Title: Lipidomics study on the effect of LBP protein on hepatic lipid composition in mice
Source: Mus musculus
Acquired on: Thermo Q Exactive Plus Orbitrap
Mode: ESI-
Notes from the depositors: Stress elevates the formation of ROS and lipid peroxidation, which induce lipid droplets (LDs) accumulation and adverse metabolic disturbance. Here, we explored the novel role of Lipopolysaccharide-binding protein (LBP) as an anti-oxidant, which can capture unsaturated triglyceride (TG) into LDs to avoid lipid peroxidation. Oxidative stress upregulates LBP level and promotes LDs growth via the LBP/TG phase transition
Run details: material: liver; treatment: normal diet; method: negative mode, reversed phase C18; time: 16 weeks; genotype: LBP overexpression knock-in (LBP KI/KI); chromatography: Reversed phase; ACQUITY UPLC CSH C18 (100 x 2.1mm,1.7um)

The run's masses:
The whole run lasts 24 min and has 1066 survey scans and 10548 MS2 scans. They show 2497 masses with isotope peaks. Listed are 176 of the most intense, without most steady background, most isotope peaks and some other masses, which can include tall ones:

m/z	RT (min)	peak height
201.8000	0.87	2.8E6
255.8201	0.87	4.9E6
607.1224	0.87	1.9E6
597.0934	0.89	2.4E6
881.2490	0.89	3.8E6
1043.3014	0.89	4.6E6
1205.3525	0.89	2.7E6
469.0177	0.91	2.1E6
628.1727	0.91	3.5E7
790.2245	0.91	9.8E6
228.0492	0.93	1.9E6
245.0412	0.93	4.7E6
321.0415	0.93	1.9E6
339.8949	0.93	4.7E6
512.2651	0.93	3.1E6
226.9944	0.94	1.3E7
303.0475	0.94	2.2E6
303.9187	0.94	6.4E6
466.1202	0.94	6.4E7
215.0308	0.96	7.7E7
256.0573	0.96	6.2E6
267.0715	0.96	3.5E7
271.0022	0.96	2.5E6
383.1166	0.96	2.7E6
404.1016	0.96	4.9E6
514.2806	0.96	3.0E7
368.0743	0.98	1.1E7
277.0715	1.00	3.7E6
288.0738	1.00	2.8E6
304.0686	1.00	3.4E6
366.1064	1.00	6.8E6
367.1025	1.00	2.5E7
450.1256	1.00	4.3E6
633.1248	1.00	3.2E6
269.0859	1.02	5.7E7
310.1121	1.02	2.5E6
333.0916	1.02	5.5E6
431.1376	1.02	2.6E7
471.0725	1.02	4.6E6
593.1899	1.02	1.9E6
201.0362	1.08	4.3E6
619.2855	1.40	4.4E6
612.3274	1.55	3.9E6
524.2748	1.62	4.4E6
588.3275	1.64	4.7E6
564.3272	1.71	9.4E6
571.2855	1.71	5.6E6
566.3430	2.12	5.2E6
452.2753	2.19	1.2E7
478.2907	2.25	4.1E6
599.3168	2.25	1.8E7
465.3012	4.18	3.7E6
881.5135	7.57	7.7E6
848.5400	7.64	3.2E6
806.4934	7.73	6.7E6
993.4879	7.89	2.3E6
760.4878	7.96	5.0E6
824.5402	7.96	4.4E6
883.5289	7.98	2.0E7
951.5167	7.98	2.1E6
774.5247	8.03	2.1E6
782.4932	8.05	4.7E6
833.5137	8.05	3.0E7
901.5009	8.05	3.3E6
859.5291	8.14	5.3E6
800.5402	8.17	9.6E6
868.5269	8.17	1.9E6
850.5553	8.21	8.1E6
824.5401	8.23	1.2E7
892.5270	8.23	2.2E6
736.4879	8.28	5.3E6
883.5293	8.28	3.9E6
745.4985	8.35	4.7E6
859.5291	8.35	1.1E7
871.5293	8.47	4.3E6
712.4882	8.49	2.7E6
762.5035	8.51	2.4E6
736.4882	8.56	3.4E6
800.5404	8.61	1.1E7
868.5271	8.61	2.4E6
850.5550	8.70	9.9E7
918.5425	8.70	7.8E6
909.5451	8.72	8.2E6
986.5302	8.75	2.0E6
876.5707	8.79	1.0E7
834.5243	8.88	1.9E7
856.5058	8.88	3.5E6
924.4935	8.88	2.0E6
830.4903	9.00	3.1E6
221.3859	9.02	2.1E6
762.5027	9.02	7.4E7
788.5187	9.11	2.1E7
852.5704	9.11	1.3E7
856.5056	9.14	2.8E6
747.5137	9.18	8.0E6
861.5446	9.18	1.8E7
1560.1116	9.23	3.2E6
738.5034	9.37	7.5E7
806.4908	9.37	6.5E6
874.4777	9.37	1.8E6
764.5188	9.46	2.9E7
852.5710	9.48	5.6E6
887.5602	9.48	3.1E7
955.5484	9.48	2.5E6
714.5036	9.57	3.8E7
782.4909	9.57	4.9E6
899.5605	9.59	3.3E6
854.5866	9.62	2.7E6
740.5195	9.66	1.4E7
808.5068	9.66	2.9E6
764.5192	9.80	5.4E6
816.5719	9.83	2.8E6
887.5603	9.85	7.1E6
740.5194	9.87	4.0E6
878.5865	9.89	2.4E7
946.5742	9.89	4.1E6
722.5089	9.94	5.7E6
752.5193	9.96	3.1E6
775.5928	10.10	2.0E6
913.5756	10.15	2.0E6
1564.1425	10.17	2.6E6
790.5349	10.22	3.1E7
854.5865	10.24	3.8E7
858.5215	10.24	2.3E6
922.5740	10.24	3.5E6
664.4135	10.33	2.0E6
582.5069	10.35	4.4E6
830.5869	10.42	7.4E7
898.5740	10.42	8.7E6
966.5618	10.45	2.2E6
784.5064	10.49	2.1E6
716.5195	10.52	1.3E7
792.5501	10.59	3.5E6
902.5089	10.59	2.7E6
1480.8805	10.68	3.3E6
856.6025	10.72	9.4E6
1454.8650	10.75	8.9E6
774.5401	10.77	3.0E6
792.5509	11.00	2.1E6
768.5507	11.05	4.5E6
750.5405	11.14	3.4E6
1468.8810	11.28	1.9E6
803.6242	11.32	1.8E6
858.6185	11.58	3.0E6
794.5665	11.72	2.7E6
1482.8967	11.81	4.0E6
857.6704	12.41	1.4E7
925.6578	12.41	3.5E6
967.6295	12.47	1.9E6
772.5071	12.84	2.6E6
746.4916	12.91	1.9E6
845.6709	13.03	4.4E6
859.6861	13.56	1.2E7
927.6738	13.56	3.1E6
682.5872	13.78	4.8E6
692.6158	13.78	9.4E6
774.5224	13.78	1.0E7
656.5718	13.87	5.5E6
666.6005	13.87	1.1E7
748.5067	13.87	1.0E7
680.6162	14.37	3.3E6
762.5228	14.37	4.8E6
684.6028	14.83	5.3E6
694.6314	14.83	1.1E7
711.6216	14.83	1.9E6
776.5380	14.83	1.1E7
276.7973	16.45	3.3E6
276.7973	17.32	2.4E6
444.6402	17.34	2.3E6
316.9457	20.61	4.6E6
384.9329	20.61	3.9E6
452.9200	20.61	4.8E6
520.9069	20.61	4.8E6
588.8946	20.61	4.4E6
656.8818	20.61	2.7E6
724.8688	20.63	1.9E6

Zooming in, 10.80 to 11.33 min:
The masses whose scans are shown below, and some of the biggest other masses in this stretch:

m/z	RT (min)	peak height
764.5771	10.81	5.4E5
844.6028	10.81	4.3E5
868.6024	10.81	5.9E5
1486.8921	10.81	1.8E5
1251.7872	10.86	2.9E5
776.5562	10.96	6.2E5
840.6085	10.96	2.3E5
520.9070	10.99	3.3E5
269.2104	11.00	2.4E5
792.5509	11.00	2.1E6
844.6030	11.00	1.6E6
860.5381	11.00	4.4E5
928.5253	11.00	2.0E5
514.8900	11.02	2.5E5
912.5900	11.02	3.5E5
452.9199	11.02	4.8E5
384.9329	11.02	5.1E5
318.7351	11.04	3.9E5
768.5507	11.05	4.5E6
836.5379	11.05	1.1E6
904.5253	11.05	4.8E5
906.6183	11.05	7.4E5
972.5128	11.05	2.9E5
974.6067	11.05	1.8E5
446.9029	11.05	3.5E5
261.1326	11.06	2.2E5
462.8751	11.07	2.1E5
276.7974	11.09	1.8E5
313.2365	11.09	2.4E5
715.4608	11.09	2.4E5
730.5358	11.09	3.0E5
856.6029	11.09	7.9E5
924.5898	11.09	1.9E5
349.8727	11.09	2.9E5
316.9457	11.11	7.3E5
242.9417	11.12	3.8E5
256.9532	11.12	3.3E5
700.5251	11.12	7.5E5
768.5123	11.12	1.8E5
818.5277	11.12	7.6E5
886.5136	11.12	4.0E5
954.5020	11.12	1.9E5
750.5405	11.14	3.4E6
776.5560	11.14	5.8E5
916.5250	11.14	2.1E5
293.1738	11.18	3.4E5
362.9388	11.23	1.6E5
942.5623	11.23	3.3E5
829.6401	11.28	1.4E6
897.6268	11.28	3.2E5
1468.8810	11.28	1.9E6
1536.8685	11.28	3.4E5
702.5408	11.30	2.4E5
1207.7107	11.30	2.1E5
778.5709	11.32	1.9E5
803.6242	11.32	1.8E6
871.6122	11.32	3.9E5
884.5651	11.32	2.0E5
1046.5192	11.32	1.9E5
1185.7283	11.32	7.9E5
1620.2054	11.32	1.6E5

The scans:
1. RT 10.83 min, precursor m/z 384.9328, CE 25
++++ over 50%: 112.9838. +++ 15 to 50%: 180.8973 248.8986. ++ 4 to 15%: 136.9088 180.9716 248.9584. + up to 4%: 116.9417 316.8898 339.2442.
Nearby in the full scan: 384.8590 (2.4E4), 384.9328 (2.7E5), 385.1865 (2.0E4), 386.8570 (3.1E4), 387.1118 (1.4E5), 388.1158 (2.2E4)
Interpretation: Likely inorganic or metal-containing ion.

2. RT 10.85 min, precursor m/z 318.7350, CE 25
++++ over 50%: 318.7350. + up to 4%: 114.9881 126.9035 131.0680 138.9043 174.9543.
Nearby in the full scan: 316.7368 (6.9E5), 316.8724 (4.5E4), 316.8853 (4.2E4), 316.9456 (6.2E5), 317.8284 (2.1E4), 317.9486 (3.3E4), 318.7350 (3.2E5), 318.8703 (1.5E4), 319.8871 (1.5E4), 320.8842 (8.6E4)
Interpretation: Likely inorganic or metal-containing ion.

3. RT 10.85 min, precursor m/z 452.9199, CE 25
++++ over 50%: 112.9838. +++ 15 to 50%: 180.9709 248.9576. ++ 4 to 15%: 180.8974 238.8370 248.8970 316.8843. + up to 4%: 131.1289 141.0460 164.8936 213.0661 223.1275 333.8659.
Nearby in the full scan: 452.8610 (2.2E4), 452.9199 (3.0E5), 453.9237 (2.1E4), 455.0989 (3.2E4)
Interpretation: Likely inorganic or metal-containing ion.

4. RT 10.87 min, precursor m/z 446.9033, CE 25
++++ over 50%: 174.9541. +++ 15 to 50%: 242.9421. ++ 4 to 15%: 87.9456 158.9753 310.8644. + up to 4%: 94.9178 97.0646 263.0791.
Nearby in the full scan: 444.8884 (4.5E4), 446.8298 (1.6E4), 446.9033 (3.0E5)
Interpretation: Likely inorganic or metal-containing ion.

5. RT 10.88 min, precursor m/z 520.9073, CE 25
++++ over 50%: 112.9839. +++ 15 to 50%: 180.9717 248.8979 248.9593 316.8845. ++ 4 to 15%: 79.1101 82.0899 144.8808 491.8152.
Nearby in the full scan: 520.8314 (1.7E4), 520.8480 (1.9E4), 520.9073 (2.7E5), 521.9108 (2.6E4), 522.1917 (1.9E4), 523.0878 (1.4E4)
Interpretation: Likely inorganic or metal-containing ion.

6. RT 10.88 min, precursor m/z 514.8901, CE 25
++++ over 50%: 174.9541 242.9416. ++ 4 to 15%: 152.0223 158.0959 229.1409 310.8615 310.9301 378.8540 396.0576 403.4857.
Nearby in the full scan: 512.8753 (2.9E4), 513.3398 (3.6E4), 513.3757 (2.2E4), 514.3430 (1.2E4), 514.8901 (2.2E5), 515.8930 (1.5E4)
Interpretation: Likely inorganic or metal-containing ion.

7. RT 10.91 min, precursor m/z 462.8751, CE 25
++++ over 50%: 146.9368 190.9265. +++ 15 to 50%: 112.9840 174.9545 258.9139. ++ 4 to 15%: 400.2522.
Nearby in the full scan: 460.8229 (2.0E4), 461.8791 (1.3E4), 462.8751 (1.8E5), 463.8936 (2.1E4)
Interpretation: Likely inorganic or metal-containing ion.

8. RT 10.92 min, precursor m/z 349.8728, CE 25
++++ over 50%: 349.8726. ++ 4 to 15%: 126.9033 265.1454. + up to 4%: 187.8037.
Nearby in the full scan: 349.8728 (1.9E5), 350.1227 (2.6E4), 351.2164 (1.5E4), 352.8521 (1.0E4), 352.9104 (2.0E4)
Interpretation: Likely inorganic or metal-containing ion. This scan alone may not settle the call.

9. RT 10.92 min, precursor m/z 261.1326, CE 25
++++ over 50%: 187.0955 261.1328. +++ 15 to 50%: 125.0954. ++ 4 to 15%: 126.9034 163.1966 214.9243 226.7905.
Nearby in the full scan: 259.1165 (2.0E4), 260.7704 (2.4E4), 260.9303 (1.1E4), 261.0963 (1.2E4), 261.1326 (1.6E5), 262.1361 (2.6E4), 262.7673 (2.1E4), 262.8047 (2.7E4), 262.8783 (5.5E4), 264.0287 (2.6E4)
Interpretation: The ion is C12H21O6-. This scan alone may not settle the call.

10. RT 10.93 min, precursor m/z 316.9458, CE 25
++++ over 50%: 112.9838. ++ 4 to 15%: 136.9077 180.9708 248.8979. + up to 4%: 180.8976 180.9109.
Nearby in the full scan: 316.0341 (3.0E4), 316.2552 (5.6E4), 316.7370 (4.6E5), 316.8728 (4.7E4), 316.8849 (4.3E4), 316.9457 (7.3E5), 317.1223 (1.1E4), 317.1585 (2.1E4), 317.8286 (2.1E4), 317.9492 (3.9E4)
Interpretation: Likely inorganic or metal-containing ion.

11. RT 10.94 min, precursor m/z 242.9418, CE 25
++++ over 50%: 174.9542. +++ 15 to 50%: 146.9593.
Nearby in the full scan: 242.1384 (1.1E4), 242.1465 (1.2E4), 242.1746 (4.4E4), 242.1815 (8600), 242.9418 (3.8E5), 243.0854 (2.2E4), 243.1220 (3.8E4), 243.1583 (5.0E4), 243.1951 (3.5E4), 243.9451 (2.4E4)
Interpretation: Likely inorganic or metal-containing ion. This scan alone may not settle the call.

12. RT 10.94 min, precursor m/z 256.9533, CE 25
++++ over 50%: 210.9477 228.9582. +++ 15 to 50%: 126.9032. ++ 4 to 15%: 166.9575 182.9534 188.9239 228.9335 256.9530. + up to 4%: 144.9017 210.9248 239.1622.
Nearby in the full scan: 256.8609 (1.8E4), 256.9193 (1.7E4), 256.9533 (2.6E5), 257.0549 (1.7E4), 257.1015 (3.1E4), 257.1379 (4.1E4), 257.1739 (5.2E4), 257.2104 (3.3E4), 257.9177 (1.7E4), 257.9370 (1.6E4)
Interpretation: Likely inorganic or metal-containing ion.

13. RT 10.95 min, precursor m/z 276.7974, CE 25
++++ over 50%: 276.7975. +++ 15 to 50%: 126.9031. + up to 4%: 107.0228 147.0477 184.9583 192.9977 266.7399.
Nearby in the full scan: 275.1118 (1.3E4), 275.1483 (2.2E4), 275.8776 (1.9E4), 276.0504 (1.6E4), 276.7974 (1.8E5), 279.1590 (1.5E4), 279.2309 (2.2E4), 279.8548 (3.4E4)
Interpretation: Likely inorganic or metal-containing ion.

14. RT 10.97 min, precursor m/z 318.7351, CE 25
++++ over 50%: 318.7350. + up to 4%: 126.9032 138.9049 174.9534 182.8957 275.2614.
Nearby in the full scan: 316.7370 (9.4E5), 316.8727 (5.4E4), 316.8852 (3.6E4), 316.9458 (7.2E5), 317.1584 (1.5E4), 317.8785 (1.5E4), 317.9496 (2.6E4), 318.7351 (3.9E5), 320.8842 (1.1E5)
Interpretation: Likely inorganic or metal-containing ion.

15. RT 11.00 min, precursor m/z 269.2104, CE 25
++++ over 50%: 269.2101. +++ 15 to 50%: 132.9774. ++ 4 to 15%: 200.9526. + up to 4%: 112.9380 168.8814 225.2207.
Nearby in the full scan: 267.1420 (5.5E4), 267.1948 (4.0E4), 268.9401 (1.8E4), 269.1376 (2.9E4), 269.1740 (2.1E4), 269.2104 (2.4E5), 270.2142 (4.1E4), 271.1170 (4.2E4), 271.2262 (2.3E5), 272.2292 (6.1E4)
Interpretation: Neutral losses: CO2 to 225.2207. The ion is C16H29O3-. This scan alone may not settle the call.

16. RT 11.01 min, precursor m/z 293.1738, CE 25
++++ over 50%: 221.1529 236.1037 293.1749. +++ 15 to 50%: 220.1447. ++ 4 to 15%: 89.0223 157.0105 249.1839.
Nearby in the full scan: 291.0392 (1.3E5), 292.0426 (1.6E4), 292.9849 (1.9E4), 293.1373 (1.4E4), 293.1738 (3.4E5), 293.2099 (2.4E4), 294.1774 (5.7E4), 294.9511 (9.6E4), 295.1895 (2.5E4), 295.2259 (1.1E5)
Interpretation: Assigned ions: 249.1839 C16H25O2-, 221.1529 C14H21O2-. The ion is C17H25O4-.

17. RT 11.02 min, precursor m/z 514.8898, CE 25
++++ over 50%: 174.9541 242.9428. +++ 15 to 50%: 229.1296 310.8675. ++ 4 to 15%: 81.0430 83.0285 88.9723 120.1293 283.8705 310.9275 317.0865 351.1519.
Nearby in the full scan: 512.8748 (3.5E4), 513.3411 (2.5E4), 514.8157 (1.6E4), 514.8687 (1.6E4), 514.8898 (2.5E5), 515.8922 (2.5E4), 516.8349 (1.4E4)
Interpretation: Likely inorganic or metal-containing ion.

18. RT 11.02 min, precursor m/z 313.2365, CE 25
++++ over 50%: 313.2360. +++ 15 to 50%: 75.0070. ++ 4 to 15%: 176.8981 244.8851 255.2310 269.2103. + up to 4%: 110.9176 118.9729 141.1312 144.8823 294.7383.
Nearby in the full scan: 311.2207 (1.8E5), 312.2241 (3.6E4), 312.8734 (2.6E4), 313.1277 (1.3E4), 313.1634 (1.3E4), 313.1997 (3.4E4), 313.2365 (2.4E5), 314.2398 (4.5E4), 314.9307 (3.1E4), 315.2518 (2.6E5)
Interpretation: Ion formula probably C18H33O4-.

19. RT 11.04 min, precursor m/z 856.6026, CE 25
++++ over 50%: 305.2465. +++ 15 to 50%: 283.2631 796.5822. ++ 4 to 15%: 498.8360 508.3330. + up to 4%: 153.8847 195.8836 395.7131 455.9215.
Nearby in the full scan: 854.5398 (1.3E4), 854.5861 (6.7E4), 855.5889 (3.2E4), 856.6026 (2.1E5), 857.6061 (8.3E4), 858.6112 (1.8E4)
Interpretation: Peaks explained: 796.5822 C45H83NO8P-, 305.2465 C20H33O2-. Fragments are those of a phosphatidylcholine. Mass fits PC 18:0_20:3, C46H86NO8P, as [M+HCOO]-.

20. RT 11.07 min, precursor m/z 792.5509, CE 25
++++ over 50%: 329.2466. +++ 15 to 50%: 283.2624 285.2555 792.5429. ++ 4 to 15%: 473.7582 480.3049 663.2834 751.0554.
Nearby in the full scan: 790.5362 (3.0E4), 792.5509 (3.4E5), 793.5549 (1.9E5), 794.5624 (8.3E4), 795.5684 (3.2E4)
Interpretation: C45H79NO8P-; most likely C45H80NO8P as [M-H]-. No structure assigned. Class: Glycerophospholipids.

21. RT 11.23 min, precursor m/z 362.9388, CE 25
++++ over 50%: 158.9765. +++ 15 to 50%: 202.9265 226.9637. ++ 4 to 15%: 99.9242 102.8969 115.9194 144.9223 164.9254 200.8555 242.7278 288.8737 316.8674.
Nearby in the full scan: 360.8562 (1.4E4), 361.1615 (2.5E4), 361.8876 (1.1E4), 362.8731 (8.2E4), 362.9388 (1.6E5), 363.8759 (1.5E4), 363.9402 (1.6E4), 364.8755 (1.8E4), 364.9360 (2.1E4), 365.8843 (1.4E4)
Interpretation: Likely inorganic or metal-containing ion.

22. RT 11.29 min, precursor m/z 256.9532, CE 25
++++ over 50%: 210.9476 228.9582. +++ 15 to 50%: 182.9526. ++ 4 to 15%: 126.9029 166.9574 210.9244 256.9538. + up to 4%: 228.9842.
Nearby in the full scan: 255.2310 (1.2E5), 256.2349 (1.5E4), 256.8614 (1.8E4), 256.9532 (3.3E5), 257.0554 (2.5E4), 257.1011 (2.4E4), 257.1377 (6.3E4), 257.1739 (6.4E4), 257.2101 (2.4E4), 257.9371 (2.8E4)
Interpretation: Likely inorganic or metal-containing ion.

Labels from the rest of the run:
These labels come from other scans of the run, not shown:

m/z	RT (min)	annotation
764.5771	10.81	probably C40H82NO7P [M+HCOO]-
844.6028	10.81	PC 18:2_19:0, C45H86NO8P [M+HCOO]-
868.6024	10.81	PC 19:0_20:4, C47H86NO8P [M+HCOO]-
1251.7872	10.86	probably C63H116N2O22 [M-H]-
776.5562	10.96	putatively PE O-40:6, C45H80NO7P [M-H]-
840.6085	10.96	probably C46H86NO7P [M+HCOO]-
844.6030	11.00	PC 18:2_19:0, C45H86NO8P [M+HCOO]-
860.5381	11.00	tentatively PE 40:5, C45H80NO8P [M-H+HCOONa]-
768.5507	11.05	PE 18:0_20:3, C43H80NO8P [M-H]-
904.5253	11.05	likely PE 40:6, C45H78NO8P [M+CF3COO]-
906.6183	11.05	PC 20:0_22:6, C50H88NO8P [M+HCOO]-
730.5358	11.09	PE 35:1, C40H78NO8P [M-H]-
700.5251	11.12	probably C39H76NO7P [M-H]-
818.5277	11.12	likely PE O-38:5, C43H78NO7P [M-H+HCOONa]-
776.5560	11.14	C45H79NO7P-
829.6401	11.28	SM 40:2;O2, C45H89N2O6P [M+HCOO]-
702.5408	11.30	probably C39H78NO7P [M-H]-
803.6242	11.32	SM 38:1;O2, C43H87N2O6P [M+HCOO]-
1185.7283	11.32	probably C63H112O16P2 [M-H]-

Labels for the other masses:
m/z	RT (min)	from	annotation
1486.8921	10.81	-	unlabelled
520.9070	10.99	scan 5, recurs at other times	probably an inorganic or metal-containing ion (perhaps background, or a peak's tail)
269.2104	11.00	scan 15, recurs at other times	probably C16H29O3- (perhaps background, or a peak's tail)
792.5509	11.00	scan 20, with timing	probably [M-H]- of the molecule that gives 860.5381 (tentatively PE 40:5)
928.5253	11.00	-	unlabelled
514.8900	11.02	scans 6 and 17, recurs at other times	probably an inorganic or metal-containing ion (perhaps background, or a peak's tail)
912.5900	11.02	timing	probably [M+HCOO+HCOONa]- of the molecule that gives 844.6030 (PC 18:2_19:0)
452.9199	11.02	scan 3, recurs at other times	probably an inorganic or metal-containing ion (perhaps background, or a peak's tail)
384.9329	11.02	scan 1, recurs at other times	probably an inorganic or metal-containing ion (perhaps background, or a peak's tail)
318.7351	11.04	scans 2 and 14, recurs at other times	probably an inorganic or metal-containing ion (perhaps background, or a peak's tail)
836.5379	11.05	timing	probably [M-H+HCOONa]- of the molecule that gives 768.5507 (PE 18:0_20:3)
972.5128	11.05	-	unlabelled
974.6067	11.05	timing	probably [M+HCOO+HCOONa]- of the molecule that gives 906.6183 (PC 20:0_22:6)
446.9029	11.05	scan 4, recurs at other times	probably an inorganic or metal-containing ion (perhaps background, or a peak's tail)
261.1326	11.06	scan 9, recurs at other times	probably C12H21O6- (perhaps background, or a peak's tail)
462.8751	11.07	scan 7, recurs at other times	probably an inorganic or metal-containing ion (perhaps background, or a peak's tail)
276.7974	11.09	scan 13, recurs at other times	probably an inorganic or metal-containing ion (perhaps background, or a peak's tail)
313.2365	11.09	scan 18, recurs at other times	tentatively C18H33O4- (perhaps background, or a peak's tail)
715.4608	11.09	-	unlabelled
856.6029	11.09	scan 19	PC 18:0_20:3, C46H86NO8P [M+HCOO]-
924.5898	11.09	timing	probably [M+HCOO+HCOONa]- of the molecule that gives 856.6029 (PC 18:0_20:3)
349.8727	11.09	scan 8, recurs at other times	probably an inorganic or metal-containing ion (perhaps background, or a peak's tail)
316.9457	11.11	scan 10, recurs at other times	probably an inorganic or metal-containing ion (perhaps background, or a peak's tail)
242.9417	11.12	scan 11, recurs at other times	probably an inorganic or metal-containing ion (perhaps background, or a peak's tail)
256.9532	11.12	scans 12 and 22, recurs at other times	probably an inorganic or metal-containing ion (perhaps background, or a peak's tail)
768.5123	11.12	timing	probably [M-H+HCOONa]- of the molecule that gives 700.5251 (C39H76NO7P)
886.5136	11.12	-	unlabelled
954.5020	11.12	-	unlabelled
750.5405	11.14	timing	probably [M-H]- of the molecule that gives 818.5277 (likely PE O-38:5)
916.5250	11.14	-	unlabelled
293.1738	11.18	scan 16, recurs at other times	C17H25O4- (perhaps background, or a peak's tail)
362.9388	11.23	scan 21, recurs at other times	probably an inorganic or metal-containing ion (perhaps background, or a peak's tail)
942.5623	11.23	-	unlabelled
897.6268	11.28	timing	probably [M+HCOO+HCOONa]- of the molecule that gives 829.6401 (SM 40:2;O2)
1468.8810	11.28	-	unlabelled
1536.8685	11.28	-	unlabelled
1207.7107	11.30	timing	probably [M+Na-2H]- of the molecule that gives 1185.7283 (C63H112O16P2)
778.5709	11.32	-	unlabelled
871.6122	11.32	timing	probably [M+HCOO+HCOONa]- of the molecule that gives 803.6242 (SM 38:1;O2)
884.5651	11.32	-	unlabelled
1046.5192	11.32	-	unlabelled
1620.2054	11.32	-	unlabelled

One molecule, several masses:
- At 11.00 min, 2 masses probably come from one molecule, PC 18:2_19:0 (C45H86NO8P): 844.6030 [M+HCOO]- and 912.5900 [M+HCOO+HCOONa]-.
- At 11.00 min, 2 masses probably come from one molecule, tentatively PE 40:5 (C45H80NO8P): 860.5381 [M-H+HCOONa]- and 792.5509 [M-H]-.
- At 11.05 min, 2 masses probably come from one molecule, PE 18:0_20:3 (C43H80NO8P): 768.5507 [M-H]- and 836.5379 [M-H+HCOONa]-.
- At 11.05 min, 2 masses probably come from one molecule, PC 20:0_22:6 (C50H88NO8P): 906.6183 [M+HCOO]- and 974.6067 [M+HCOO+HCOONa]-.
- At 11.09 min, 2 masses probably come from one molecule, PC 18:0_20:3 (C46H86NO8P): 856.6029 [M+HCOO]- and 924.5898 [M+HCOO+HCOONa]-.
- At 11.12 min, 2 masses probably come from one molecule, likely PE O-38:5 (C43H78NO7P): 818.5277 [M-H+HCOONa]- and 750.5405 [M-H]-.
- At 11.12 min, 2 masses probably come from one molecule, C39H76NO7P: 700.5251 [M-H]- and 768.5123 [M-H+HCOONa]-.
- At 11.28 min, 2 masses probably come from one molecule, SM 40:2;O2 (C45H89N2O6P): 829.6401 [M+HCOO]- and 897.6268 [M+HCOO+HCOONa]-.
- At 11.32 min, 2 masses probably come from one molecule, SM 38:1;O2 (C43H87N2O6P): 803.6242 [M+HCOO]- and 871.6122 [M+HCOO+HCOONa]-.
- At 11.32 min, 2 masses probably come from one molecule, C63H112O16P2: 1185.7283 [M-H]- and 1207.7107 [M+Na-2H]-.